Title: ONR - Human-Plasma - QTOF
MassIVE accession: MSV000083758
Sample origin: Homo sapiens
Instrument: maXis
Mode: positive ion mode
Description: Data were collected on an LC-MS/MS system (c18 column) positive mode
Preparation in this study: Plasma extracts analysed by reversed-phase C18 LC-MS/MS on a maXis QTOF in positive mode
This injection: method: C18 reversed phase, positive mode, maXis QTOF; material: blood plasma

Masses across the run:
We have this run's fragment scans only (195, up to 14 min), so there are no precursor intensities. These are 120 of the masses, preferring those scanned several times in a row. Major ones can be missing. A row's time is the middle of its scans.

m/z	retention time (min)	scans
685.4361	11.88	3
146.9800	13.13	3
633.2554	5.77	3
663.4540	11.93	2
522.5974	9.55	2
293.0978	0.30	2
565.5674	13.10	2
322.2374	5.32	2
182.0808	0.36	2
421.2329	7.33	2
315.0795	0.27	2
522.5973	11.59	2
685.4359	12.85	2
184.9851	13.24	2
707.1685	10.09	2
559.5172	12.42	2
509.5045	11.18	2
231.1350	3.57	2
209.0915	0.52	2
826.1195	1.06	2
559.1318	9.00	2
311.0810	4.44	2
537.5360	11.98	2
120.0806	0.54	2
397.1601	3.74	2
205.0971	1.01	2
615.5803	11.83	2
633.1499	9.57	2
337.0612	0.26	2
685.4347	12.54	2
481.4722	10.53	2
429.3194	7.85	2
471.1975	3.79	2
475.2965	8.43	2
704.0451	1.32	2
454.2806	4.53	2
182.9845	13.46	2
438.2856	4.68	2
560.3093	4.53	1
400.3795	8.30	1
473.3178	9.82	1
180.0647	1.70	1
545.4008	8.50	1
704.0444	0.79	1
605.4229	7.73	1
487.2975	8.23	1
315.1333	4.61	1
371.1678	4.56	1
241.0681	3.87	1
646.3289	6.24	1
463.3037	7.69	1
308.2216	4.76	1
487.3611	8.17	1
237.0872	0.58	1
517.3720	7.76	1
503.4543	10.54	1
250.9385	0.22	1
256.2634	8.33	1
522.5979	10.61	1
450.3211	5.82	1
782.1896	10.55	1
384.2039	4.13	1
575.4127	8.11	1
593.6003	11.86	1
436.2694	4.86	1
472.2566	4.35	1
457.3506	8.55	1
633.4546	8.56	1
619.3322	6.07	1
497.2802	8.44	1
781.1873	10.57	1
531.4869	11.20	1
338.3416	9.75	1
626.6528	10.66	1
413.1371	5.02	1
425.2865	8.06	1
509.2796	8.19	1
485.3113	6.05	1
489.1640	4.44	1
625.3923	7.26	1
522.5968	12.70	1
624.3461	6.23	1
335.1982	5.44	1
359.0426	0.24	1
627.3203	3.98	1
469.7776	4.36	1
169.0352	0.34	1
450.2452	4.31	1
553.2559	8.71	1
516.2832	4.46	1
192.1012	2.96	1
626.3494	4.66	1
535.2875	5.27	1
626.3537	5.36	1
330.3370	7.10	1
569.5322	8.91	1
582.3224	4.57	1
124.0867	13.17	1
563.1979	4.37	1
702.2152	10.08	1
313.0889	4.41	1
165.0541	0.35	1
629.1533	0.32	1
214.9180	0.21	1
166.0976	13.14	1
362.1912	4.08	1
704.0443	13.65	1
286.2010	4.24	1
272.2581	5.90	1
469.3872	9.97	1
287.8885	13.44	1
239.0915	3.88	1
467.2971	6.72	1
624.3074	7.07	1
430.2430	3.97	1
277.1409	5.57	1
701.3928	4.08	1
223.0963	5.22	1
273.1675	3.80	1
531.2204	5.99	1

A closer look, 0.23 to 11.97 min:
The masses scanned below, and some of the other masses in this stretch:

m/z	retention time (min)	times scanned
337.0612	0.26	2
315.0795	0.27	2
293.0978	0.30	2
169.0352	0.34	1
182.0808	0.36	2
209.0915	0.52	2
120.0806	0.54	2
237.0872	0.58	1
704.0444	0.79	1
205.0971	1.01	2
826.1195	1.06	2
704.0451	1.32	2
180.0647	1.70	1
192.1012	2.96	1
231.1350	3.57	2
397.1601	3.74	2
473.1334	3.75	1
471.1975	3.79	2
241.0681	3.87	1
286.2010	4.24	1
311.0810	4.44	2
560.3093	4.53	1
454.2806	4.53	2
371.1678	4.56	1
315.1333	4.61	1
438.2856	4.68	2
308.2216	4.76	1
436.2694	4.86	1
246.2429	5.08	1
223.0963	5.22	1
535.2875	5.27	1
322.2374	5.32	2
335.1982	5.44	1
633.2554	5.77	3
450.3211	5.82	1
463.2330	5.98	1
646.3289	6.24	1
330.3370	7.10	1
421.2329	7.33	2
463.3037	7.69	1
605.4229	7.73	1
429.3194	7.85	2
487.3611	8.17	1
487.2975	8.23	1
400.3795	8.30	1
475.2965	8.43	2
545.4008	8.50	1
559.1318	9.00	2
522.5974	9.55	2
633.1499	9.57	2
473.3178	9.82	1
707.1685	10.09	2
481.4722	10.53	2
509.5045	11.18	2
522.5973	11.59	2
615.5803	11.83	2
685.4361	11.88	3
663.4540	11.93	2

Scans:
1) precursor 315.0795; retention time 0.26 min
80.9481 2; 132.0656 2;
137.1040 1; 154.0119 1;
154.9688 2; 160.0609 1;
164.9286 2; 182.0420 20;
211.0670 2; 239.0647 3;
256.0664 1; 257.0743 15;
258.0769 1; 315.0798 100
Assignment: Formula C10H16N2O8, ion [M+Na]+. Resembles EDTA (O=C(O)CN(CCN(CC(=O)O)CC(=O)O)CC(=O)O) but not peak for peak; possibly an isomer. (Organic acids and derivatives / Carboxylic acids and derivatives).
Peak formulas, by exact mass: 315.0798 = C10H16N2NaO8+ (precursor); 257.0743 = C8H14N2NaO6+; 239.0647 = C10H11N2O5+; 182.0420 = C6H9NNaO4+

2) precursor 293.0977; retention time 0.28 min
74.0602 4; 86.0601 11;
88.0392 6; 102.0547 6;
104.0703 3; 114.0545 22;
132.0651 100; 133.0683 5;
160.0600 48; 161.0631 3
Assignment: Appears at about the same time as scan 1, and together they fit one molecule, C10H16N2O8, as [M+Na]+ there and [M+H]+ here. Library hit: EDTA; C10H16N2O8; [M+H]+; O=C(O)CN(CCN(CC(=O)O)CC(=O)O)CC(=O)O. Compound class: Organic acids and derivatives / Carboxylic acids and derivatives.
Peak formulas, by exact mass: 160.0600 = C6H10NO4+ from *CCN(CC(=O)O)CC(=O)O; 132.0651 = C5H10NO3+; 114.0545 = C5H8NO2+; 104.0703 = C4H10NO2+; 102.0547 = C4H8NO2+; 88.0392 = C3H6NO2+; 86.0601 = C4H8NO+; 74.0602 = C3H8NO+

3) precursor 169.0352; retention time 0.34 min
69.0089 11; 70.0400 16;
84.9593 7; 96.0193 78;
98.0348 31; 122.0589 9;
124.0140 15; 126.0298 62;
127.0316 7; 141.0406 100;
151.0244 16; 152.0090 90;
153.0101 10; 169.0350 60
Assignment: Putatively Uric acid (C5H4N4O3, [M+H]+): O=c1[nH]c(=O)c2[nH]c(=O)[nH]c2[nH]1. Class: Organoheterocyclic compounds > Imidazopyrimidines.
Peak formulas, by exact mass: 169.0350 = C5H5N4O3+ (precursor); 151.0244 = C5H3N4O2+; 141.0406 = C4H5N4O2+; 126.0298 = C4H4N3O2+; 124.0140 = C4H2N3O2+; 98.0348 = C3H4N3O+; 96.0193 = C3H2N3O+; 69.0089 = C2HN2O+

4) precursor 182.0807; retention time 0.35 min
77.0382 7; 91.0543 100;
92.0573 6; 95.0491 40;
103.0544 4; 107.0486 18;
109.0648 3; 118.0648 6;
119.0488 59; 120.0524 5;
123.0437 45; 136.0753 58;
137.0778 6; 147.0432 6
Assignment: [M+H]+ of Tyrosine (C9H11NO3); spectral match. NC(Cc1ccc(O)cc1)C(=O)O. (Carboxylic acids and derivatives).
Peak formulas, by exact mass: 147.0432 = C9H7O2+; 136.0753 = C8H10NO+ tyrosine immonium; 123.0437 = C7H7O2+; 119.0488 = C8H7O+; 118.0648 = C8H8N+; 109.0648 = C7H9O+ from *Cc1ccc(O)cc1; 107.0486 = C7H7O+ hydroxybenzyl; 103.0544 = C8H7+; 95.0491 = C6H7O+ from *c1ccc(O)cc1; 91.0543 = C7H7+ benzyl/tropylium; 77.0382 = C6H5+ phenyl

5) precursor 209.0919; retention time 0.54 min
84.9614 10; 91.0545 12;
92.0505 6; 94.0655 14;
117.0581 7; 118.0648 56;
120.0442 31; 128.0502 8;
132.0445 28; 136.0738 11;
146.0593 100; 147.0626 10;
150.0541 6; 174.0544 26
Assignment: [M+H]+ of Kynurenine (C10H12N2O3); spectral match. Nc1ccccc1C(=O)CC(N)C(=O)O. (Organic oxygen compounds / Organooxygen compounds).
Peak formulas, by exact mass: 174.0544 = C10H8NO2+; 146.0593 = C9H8NO+; 132.0445 = C8H6NO+; 120.0442 = C7H6NO+ from *C(=O)c1ccccc1N; 118.0648 = C8H8N+; 94.0655 = C6H8N+ from *c1ccccc1N; 91.0545 = C7H7+

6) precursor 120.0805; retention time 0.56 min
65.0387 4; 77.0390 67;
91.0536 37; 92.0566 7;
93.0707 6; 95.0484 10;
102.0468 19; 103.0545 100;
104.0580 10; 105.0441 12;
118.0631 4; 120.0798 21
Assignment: Ion formula C8H10N+; adduct and structure open.
Peak formulas, by exact mass: 120.0798 = C8H10N+ (precursor); 103.0545 = C8H7+; 102.0468 = C8H6+•; 91.0536 = C7H7+; 77.0390 = C6H5+; 65.0387 = C5H5+

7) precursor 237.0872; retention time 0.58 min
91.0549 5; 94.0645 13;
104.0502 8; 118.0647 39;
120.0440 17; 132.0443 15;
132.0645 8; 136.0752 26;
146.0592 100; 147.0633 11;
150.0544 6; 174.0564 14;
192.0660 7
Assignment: C11H12N2O4, [M+H]+: Formylkynurenine or an isomer (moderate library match). NC(CC(=O)c1ccccc1NC=O)C(=O)O. Belongs to Organooxygen compounds.
Peak formulas, by exact mass: 192.0660 = C10H10NO3+; 150.0544 = C8H8NO2+; 146.0592 = C9H8NO+; 136.0752 = C8H10NO+; 132.0443 = C8H6NO+; 120.0440 = C7H6NO+; 118.0647 = C8H8N+; 94.0645 = C6H8N+; 91.0549 = C7H7+

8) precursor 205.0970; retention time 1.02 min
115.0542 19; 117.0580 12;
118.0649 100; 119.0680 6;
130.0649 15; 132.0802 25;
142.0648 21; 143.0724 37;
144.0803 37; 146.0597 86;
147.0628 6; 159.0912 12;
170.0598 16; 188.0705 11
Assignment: C11H12N2O2, seen as [M+H]+. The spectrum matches Tryptophan, NC(Cc1c[nH]c2ccccc12)C(=O)O (MSI level 2). (Indoles and derivatives).
Peak formulas, by exact mass: 188.0705 = C11H10NO2+; 170.0598 = C11H8NO+; 159.0912 = C10H11N2+ tryptophan immonium; 146.0597 = C9H8NO+; 144.0803 = C10H10N+; 143.0724 = C10H9N+•; 142.0648 = C10H8N+; 132.0802 = C9H10N+ from *Cc1c[nH]c2ccccc12; 130.0649 = C9H8N+ indolylmethyl (quinolinium); 118.0649 = C8H8N+ from *c1c[nH]c2ccccc12; 115.0542 = C9H7+

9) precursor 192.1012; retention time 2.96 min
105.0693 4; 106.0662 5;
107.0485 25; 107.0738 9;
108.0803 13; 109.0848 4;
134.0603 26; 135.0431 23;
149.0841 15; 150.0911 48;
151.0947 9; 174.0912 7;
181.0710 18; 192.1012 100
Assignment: Ion formula C11H14NO2+; adduct and structure open. Class: Pyridines and derivatives.
Peak formulas, by exact mass: 192.1012 = C11H14NO2+ (precursor); 174.0912 = C11H12NO+; 150.0911 = C9H12NO+; 149.0841 = C9H11NO+•; 135.0431 = C8H7O2+; 134.0603 = C8H8NO+; 108.0803 = C7H10N+; 107.0485 = C7H7O+; 105.0693 = C8H9+

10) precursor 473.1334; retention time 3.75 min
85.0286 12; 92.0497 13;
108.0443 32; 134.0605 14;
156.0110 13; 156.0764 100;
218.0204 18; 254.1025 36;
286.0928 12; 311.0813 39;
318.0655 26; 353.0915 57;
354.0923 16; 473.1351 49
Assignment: Ion C18H25N4O9S+, likely [M+H]+ of C18H24N4O9S; structure open. Class: Benzene and substituted derivatives.
Peak formulas, by exact mass: 473.1351 = C18H25N4O9S+ (precursor); 353.0915 = C14H17N4O5S+; 318.0655 = C15H14N2O4S+•; 254.1025 = C12H16NO5+; 156.0764 = C6H10N3O2+; 156.0110 = C6H6NO2S+; 134.0605 = C8H8NO+; 108.0443 = C6H6NO+; 92.0497 = C6H6N+; 85.0286 = C4H5O2+
Candidates for C18H24N4O9S [M+H]+, with the chance of each: 0.18 COc1cc(NS(=O)(=O)c2ccc(NC3OC(CO)C(O)C(O)C3O)cc2)nc(OC)n1 (in silico); 0.82 something else

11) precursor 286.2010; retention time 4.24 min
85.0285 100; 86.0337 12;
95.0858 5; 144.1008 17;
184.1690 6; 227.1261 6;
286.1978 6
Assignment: CAR 8:1, C15H27NO4, [M+H]+; acylcarnitine by its class-specific fragments.
Peak formulas, by exact mass: 286.1978 = C15H28NO4+ (precursor); 184.1690 = C11H22NO+; 144.1008 = C7H14NO2+; 95.0858 = C7H11+; 85.0285 = C4H5O2+

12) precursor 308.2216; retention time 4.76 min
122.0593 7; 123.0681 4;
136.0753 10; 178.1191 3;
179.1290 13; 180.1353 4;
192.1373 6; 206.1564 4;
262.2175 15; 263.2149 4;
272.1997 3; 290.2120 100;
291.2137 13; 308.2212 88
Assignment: Ion C18H30NO3+, likely [M+H]+ of C18H29NO3; structure open. Class: Pyridines and derivatives.
Peak formulas, by exact mass: 308.2212 = C18H30NO3+ (precursor); 290.2120 = C18H28NO2+; 192.1373 = C12H18NO+; 179.1290 = C11H17NO+•; 136.0753 = C8H10NO+; 122.0593 = C7H8NO+

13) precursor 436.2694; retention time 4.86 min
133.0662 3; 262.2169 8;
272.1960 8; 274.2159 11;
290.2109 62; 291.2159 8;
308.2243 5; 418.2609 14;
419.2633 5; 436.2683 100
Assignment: Ion formula C24H38NO6+; adduct and structure open.
Peak formulas, by exact mass: 436.2683 = C24H38NO6+ (precursor); 290.2109 = C18H28NO2+; 274.2159 = C18H28NO+; 262.2169 = C17H28NO+

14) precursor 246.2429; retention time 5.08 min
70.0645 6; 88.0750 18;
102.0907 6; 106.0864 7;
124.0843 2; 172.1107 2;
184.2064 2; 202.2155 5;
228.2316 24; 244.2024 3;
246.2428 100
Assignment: Ion formula C14H32NO2+; adduct and structure open.
Peak formulas, by exact mass: 246.2428 = C14H32NO2+ (precursor); 228.2316 = C14H30NO+; 202.2155 = C12H28NO+; 184.2064 = C12H26N+

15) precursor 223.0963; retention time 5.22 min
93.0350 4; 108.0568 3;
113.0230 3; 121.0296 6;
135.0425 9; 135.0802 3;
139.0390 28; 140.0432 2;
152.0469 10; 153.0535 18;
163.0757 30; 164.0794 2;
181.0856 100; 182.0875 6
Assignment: Ion formula C12H15O4+; adduct and structure open. Class: Fatty Acyls.
Peak formulas, by exact mass: 181.0856 = C10H13O3+; 163.0757 = C10H11O2+; 153.0535 = C8H9O3+; 139.0390 = C7H7O3+

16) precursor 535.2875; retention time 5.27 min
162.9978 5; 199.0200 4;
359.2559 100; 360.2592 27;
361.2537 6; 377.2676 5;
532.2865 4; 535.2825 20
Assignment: Ion C27H44NaO9+, likely [M+Na]+ of C27H44O9; structure open. Class: Steroids and steroid derivatives.
Peak formulas, by exact mass: 535.2825 = C27H44NaO9+ (precursor); 377.2676 = C23H37O4+; 359.2559 = C21H36NaO3+; 199.0200 = C6H8NaO6+
Candidates for C27H44O9 [M+Na]+, with the chance of each: 0.09 Pregnanetriol 3a-O-b-glucuronide, CC(O)C1(O)CCC2C3CCC4CC(OC5OC(C(=O)O)C(O)C(O)C5O)CCC4(C)C3CCC21C; 0.04 CC(O)C1CCC2C3CC(O)C4CC(OC5OC(C(=O)O)C(O)C(O)C5O)CCC4(C)C3CCC12C; 0.87 something else

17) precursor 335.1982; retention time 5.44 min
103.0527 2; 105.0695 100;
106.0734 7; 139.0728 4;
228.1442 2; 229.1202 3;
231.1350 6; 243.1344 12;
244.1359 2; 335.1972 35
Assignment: Ion C19H23N6+, likely [M+H]+ of C19H22N6; structure open.
Peak formulas, by exact mass: 335.1972 = C19H23N6+ (precursor); 243.1344 = C12H15N6+; 231.1350 = C11H15N6+; 105.0695 = C8H9+
Candidates for C19H22N6 [M+H]+, with the chance of each: 0.05 2-N,4-N-bis(2-phenylethyl)-1,3,5-triazine-2,4,6-triamine, Nc1nc(NCCc2ccccc2)nc(NCCc2ccccc2)n1; 0.05 Cc1ccccc1CNc1nc(N)nc(NCc2ccccc2C)n1 (in silico); 0.03 Cc1ccc(CNc2nc(N)nc(NCc3ccc(C)cc3)n2)cc1 (in silico); 0.87 something else

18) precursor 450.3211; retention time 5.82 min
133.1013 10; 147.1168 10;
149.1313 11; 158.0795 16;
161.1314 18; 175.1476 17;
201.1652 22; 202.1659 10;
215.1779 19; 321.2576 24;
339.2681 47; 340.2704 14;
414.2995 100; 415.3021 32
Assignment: Glycoursodeoxycholic acid, CC(CCC(=O)NCC(=O)O)C1CCC2C3C(O)CC4CC(O)CCC4(C)C3CCC12C or a close isomer (C26H43NO5, [M+H]+). Class: Steroids and steroid derivatives.
Peak formulas, by exact mass: 414.2995 = C26H40NO3+; 339.2681 = C24H35O+; 321.2576 = C24H33+; 215.1779 = C16H23+; 175.1476 = C13H19+; 161.1314 = C12H17+; 149.1313 = C11H17+; 147.1168 = C11H15+; 133.1013 = C10H13+

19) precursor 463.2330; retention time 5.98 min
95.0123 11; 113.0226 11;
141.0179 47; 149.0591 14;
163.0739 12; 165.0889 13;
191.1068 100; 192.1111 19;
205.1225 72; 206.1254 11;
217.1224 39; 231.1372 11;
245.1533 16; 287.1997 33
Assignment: Ion formula C25H35O8+; adduct and structure open.
Peak formulas, by exact mass: 287.1997 = C19H27O2+; 245.1533 = C16H21O2+; 231.1372 = C15H19O2+; 217.1224 = C14H17O2+; 205.1225 = C13H17O2+; 191.1068 = C12H15O2+; 149.0591 = C9H9O2+; 141.0179 = C6H5O4+; 113.0226 = C5H5O3+; 95.0123 = C5H3O2+

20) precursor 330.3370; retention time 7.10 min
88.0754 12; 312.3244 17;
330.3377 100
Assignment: Ion formula C20H44NO2+; adduct and structure open.
Peak formulas, by exact mass: 330.3377 = C20H44NO2+ (precursor); 312.3244 = C20H42NO+; 88.0754 = C4H10NO+

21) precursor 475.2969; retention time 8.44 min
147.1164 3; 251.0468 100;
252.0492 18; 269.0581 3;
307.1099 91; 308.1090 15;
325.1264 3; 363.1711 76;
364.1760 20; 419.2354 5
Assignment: Ion C28H44O4P+, likely [M+H]+ of C28H43O4P; structure open. Class: Organic phosphoric acids and derivatives.
Peak formulas, by exact mass: 419.2354 = C24H36O4P+; 363.1711 = C20H28O4P+; 307.1099 = C16H20O4P+; 251.0468 = C12H12O4P+

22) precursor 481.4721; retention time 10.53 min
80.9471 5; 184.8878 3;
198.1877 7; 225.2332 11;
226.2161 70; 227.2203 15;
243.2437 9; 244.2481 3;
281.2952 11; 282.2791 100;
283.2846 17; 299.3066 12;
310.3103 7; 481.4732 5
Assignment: Ion C30H61N2O2+, likely [M+H]+ of C30H60N2O2; structure open.
Peak formulas, by exact mass: 481.4732 = C30H61N2O2+ (precursor); 310.3103 = C20H40NO+; 282.2791 = C18H36NO+; 281.2952 = C18H37N2+; 226.2161 = C14H28NO+
Candidates for C30H60N2O2 [M+H]+, with the chance of each: 0.18 CCCCCCCCCCCCCCCC(=O)NCCNC(=O)CCCCCCCCCCC (in silico); 0.82 something else

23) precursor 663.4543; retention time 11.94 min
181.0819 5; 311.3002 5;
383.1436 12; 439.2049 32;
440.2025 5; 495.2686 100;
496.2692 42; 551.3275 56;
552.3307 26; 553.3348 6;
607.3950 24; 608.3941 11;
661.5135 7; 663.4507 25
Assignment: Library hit: Tris(2,4-di-tert-butylphenyl)phosphate; C42H63O4P; [M+H]+; CC(C)(C)c1ccc(OP(=O)(Oc2ccc(C(C)(C)C)cc2C(C)(C)C)Oc2ccc(C(C)(C)C)cc2C(C)(C)C)c(C(C)(C)C)c1. (Organic acids and derivatives / Organic phosphoric acids and derivatives).
Peak formulas, by exact mass: 663.4507 = C42H64O4P+ (precursor); 551.3275 = C34H48O4P+

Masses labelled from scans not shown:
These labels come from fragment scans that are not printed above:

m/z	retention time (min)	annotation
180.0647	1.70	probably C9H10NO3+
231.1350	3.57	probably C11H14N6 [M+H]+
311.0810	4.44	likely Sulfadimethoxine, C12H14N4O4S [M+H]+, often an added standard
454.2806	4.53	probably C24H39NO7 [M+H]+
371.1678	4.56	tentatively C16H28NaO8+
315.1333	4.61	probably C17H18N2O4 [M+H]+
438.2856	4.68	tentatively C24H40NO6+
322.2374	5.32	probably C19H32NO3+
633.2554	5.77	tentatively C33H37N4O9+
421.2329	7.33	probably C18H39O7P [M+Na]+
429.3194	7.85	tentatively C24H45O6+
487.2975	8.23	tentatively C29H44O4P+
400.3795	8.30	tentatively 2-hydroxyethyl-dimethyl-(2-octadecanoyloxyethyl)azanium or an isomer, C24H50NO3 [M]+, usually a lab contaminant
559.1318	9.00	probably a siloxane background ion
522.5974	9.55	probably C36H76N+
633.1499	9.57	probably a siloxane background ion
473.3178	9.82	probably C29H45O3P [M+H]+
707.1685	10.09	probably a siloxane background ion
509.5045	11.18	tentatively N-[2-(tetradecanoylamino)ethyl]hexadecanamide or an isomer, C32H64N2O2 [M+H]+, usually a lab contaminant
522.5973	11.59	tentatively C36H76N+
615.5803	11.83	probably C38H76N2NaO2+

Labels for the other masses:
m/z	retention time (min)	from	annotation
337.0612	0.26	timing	probably [M+2Na-H]+ of the molecule that gives 293.0978 (putatively EDTA), usually a lab contaminant
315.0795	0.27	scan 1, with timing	probably [M+Na]+ of the molecule that gives 293.0978 (putatively EDTA), usually a lab contaminant
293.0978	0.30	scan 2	putatively EDTA, C10H16N2O8 [M+H]+, usually a lab contaminant
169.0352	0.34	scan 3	putatively Uric acid, C5H4N4O3 [M+H]+
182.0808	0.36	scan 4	putatively Tyrosine, C9H11NO3 [M+H]+
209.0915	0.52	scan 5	putatively Kynurenine, C10H12N2O3 [M+H]+
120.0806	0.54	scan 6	C8H10N+
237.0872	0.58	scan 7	tentatively Formylkynurenine or an isomer, C11H12N2O4 [M+H]+
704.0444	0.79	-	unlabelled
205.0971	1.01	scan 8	putatively Tryptophan, C11H12N2O2 [M+H]+
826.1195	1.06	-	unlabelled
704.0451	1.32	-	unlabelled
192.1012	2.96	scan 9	C11H14NO2+
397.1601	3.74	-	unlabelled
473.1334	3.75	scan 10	probably C18H24N4O9S [M+H]+
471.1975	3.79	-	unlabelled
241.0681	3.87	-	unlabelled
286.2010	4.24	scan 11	CAR 8:1, C15H27NO4 [M+H]+
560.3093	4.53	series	probably an ethoxylated polymer, one of a series 44.026 Da apart in neutral mass
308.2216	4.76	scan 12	probably C18H29NO3 [M+H]+
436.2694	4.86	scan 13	C24H38NO6+
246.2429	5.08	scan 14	C14H32NO2+
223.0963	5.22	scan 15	C12H15O4+
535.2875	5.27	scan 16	probably C27H44O9 [M+Na]+
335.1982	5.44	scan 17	probably C19H22N6 [M+H]+
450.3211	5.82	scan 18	Glycoursodeoxycholic acid or an isomer, C26H43NO5 [M+H]+
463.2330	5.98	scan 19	C25H35O8+
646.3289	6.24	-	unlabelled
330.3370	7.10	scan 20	C20H44NO2+
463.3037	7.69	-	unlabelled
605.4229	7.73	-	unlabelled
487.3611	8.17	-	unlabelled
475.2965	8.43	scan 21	probably C28H43O4P [M+H]+
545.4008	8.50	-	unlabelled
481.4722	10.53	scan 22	probably C30H60N2O2 [M+H]+
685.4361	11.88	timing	probably [M+Na]+ of the molecule that gives 663.4540 (putatively Tris(2,4-di-tert-butylphenyl)phosphate), usually a lab contaminant
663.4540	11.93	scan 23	putatively Tris(2,4-di-tert-butylphenyl)phosphate, C42H63O4P [M+H]+, usually a lab contaminant

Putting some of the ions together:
- At 0.30 min, 3 masses probably come from one molecule, putatively EDTA (C10H16N2O8), usually a lab contaminant: 293.0978 [M+H]+, 315.0795 [M+Na]+ and 337.0612 [M+2Na-H]+.
- At 11.93 min, 2 masses probably come from one molecule, putatively Tris(2,4-di-tert-butylphenyl)phosphate (C42H63O4P), usually a lab contaminant: 663.4540 [M+H]+ and 685.4361 [M+Na]+.